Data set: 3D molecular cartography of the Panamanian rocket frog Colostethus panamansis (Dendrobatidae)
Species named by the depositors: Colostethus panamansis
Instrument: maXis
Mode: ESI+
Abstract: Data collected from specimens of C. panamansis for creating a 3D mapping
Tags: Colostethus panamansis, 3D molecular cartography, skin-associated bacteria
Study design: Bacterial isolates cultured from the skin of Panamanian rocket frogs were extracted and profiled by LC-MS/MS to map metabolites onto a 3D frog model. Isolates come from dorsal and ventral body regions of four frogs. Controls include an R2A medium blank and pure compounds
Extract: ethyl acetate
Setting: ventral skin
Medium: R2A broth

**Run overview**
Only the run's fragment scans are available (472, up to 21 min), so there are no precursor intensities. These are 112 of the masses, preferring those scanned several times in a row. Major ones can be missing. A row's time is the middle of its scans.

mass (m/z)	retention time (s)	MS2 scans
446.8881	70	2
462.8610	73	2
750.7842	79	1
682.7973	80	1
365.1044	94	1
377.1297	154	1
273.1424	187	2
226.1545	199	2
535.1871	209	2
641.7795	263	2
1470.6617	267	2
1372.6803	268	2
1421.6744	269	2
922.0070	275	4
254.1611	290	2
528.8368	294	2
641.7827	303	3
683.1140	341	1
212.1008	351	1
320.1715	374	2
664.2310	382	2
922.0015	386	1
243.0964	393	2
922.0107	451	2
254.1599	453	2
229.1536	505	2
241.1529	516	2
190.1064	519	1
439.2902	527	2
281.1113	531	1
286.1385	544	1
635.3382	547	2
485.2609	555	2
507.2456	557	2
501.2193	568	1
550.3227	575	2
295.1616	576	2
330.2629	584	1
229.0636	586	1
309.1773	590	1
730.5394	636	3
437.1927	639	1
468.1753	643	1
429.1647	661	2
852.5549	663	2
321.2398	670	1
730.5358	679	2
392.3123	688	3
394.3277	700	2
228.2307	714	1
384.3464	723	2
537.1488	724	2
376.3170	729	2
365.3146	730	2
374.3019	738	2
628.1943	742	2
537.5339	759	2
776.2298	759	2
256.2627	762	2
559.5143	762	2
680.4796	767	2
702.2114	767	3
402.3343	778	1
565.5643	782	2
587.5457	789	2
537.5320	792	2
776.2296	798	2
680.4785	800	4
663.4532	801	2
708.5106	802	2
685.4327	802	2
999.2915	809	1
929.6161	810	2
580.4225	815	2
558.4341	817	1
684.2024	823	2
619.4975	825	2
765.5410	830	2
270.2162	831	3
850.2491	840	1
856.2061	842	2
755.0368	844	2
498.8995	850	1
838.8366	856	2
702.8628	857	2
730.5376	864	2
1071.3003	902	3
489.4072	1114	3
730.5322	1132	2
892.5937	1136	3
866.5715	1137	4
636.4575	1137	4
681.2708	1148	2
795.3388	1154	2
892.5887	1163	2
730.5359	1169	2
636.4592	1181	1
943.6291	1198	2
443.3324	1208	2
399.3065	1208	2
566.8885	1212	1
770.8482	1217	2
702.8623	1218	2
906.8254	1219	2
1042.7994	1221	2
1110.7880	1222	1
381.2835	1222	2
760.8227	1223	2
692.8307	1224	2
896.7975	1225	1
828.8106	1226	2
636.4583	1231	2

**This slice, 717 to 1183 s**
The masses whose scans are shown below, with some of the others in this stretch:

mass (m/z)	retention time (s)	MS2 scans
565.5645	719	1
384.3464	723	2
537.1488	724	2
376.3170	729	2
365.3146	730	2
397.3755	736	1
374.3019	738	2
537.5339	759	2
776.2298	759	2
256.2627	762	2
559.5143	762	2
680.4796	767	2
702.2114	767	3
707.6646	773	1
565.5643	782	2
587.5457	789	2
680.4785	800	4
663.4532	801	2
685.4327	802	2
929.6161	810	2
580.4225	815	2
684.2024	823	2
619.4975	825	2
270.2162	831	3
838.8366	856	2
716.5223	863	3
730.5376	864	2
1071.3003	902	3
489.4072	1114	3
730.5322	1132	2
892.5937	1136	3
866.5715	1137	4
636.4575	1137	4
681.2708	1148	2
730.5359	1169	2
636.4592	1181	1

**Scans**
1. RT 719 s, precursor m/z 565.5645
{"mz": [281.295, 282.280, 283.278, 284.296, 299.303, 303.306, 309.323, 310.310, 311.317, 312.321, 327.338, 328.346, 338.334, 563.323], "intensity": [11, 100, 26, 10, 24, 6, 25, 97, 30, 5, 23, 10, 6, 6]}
C36H73N2O2+; most likely C36H72N2O2 as [M+H]+. No structure assigned.
Annotated peaks: 327.338 C20H43N2O+; 310.310 C20H40NO+; 309.323 C20H41N2+; 303.306 C22H39+; 299.303 C18H39N2O+; 284.296 C18H38NO+; 282.280 C18H36NO+; 281.295 C18H37N2+
Structure candidates for C36H72N2O2 [M+H]+, most likely first: N-[2-(hexadecanoylamino)ethyl]octadecanamide, CCCCCCCCCCCCCCCCCC(=O)NCCNC(=O)CCCCCCCCCCCCCCC 55%; not listed 45%

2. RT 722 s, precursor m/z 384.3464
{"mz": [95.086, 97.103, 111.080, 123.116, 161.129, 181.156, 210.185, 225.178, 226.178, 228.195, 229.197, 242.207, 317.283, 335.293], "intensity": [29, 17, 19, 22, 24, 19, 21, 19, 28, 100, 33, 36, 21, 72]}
Ion formula probably C23H46NO3+.
Annotated peaks: 335.293 C22H39O2+; 317.283 C22H37O+; 228.195 C13H26NO2+; 226.178 C13H24NO2+; 210.185 C13H24NO+; 123.116 C9H15+; 111.080 C7H11O+; 97.103 C7H13+; 95.086 C7H11+

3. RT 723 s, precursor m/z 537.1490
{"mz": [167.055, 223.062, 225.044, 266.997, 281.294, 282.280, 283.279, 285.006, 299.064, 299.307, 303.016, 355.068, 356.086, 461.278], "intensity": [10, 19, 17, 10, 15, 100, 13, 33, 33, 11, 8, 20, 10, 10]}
Reads as siloxane background ion. A better scan would help confirm this.

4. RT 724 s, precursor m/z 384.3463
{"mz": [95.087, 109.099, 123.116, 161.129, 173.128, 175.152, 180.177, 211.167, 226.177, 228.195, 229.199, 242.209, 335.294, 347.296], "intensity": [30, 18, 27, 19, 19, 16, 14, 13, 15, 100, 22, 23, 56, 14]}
Ion formula probably C23H46NO3+.
Annotated peaks: 335.294 C22H39O2+; 242.209 C14H28NO2+; 228.195 C13H26NO2+; 226.177 C13H24NO2+; 211.167 C13H23O2+; 180.177 C12H22N+; 123.116 C9H15+; 95.087 C7H11+

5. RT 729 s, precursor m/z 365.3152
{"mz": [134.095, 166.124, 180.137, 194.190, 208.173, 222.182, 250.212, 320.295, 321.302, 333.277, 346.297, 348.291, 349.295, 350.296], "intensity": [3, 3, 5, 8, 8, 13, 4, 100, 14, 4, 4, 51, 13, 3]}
Ion formula probably C22H41N2O2+.
Annotated peaks: 348.291 C22H38NO2+; 320.295 C21H38NO+; 194.190 C13H24N+; 180.137 C11H18NO+

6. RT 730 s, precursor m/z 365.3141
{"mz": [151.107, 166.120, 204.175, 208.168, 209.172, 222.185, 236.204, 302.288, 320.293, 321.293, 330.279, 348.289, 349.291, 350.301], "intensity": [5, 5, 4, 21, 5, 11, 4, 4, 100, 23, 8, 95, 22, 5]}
Neutral losses: NH3 to 348.289, CH3NO to 320.293. Candidate ion formulas, none certain: C22H41N2O2+, score 0.84. Top candidate: [M+H]+ of C22H40N2O2. Under C22H41N2O2+: fragments: 348.289 C22H38NO2+, 330.279 C22H36NO+, 321.293 C20H37N2O+, 320.293 C21H38NO+, 222.185 C14H24NO+, 208.168 C13H22NO+, 204.175 C14H22N+. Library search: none.

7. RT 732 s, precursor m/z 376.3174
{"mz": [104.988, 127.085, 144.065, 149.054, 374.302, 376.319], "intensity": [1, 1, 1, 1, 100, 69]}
Candidate ion formulas, none certain: C24H42NO2+, score 0.19. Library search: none.

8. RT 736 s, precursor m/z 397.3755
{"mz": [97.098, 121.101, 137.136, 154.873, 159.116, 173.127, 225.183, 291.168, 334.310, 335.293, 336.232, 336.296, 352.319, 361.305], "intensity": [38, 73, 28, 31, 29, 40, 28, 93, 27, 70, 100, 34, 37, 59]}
Neutral losses: C2H7N to 352.319. No confident formula. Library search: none.

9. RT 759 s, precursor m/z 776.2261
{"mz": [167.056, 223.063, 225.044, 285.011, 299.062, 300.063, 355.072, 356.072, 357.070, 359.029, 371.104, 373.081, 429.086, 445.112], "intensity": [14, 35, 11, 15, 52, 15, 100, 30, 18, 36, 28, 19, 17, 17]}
Reads as siloxane background ion.

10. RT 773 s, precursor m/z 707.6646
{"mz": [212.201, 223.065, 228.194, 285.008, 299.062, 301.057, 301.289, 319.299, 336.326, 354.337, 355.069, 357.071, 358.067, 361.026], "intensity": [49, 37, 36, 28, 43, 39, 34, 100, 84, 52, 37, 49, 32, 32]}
The ion at 354.337 would be the monomer if this is a proton-bound dimer. No confident formula. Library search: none.

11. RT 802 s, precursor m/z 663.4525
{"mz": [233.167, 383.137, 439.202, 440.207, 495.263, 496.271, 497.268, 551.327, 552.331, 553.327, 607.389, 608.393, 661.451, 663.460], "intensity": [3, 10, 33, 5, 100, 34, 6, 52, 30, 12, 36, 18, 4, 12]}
Tris(2,4-di-tert-butylphenyl)phosphate, C42H63O4P, [M+H]+, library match (level 2). SMILES CC(C)(C)c1ccc(OP(=O)(Oc2ccc(C(C)(C)C)cc2C(C)(C)C)Oc2ccc(C(C)(C)C)cc2C(C)(C)C)c(C(C)(C)C)c1. Class: Organic acids and derivatives > Organic phosphoric acids and derivatives.
Annotated peaks: 663.460 precursor; 607.389 C38H56O4P+; 551.327 C34H48O4P+; 495.263 C30H40O4P+; 439.202 C26H32O4P+; 383.137 C22H24O4P+

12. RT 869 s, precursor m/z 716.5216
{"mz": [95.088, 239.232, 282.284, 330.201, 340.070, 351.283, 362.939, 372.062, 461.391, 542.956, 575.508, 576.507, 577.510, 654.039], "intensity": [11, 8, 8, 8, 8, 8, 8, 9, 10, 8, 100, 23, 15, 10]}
[M+H]+ of PE 34:2, C39H74NO8P (rule-based lipid annotation). Only the total of carbons and double bonds is known.
Annotated peaks: 576.507 C33H71NO4P+; 575.508 C37H67O4+

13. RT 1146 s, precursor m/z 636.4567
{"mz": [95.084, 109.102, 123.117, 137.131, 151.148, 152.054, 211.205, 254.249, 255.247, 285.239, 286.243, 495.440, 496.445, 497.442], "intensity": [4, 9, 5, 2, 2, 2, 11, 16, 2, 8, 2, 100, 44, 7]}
[M+H]+ of PE 28:0, C33H66NO8P (rule-based lipid annotation).
Annotated peaks: 495.440 C31H59O4+; 254.249 C16H32NO+; 211.205 C14H27O+; 123.117 C9H15+; 109.102 C8H13+

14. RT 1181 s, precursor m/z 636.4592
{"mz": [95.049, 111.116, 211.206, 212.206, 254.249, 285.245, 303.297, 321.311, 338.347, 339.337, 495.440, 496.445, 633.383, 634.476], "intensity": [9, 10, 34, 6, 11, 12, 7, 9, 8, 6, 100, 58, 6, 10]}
phosphatidylethanolamine; PE 28:0; C33H66NO8P; [M+H]+.
Annotated peaks: 495.440 C31H59O4+; 254.249 C16H32NO+; 211.206 C14H27O+; 111.116 C8H15+; 95.049 C6H7O+

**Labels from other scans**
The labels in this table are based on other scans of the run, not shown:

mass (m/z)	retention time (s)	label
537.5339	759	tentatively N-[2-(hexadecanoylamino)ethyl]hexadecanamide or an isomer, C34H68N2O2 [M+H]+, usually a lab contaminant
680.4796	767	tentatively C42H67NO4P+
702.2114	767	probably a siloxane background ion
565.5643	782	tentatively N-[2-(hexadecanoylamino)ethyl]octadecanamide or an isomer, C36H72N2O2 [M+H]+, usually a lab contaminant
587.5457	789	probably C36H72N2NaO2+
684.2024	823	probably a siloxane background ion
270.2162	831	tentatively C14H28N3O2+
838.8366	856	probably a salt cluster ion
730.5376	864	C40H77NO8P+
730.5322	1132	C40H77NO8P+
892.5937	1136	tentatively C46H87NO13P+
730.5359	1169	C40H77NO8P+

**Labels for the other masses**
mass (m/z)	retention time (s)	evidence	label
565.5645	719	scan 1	probably C36H72N2O2 [M+H]+
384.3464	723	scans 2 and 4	tentatively C23H46NO3+
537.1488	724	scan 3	probably a siloxane background ion
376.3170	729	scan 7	not assigned
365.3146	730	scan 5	tentatively C22H41N2O2+
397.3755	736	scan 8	not assigned
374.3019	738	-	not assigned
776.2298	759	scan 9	probably a siloxane background ion
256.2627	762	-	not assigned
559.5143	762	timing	probably [M+Na]+ of the molecule that gives 537.5339 (tentatively N-[2-(hexadecanoylamino)ethyl]hexadecanamide or an isomer), usually a lab contaminant
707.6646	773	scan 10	not assigned
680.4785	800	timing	probably [M+NH4]+ of the molecule that gives 663.4532 (putatively Tris(2,4-di-tert-butylphenyl)phosphate), usually a lab contaminant
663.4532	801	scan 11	putatively Tris(2,4-di-tert-butylphenyl)phosphate, C42H63O4P [M+H]+, usually a lab contaminant
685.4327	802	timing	probably [M+Na]+ of the molecule that gives 663.4532 (putatively Tris(2,4-di-tert-butylphenyl)phosphate), usually a lab contaminant
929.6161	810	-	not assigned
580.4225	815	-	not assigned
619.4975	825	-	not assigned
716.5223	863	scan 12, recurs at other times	PE 34:2, C39H74NO8P [M+H]+ (perhaps background, or a peak's tail)
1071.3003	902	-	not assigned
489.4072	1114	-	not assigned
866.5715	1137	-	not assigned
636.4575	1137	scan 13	PE 28:0, C33H66NO8P [M+H]+
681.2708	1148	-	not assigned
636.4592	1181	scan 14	PE 28:0, C33H66NO8P [M+H]+

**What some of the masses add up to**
- At 759 s, 2 masses probably come from one molecule, tentatively N-[2-(hexadecanoylamino)ethyl]hexadecanamide or an isomer (C34H68N2O2), usually a lab contaminant: 537.5339 [M+H]+ and 559.5143 [M+Na]+.
- At 801 s, 3 masses probably come from one molecule, putatively Tris(2,4-di-tert-butylphenyl)phosphate (C42H63O4P), usually a lab contaminant: 663.4532 [M+H]+, 685.4327 [M+Na]+ and 680.4785 [M+NH4]+.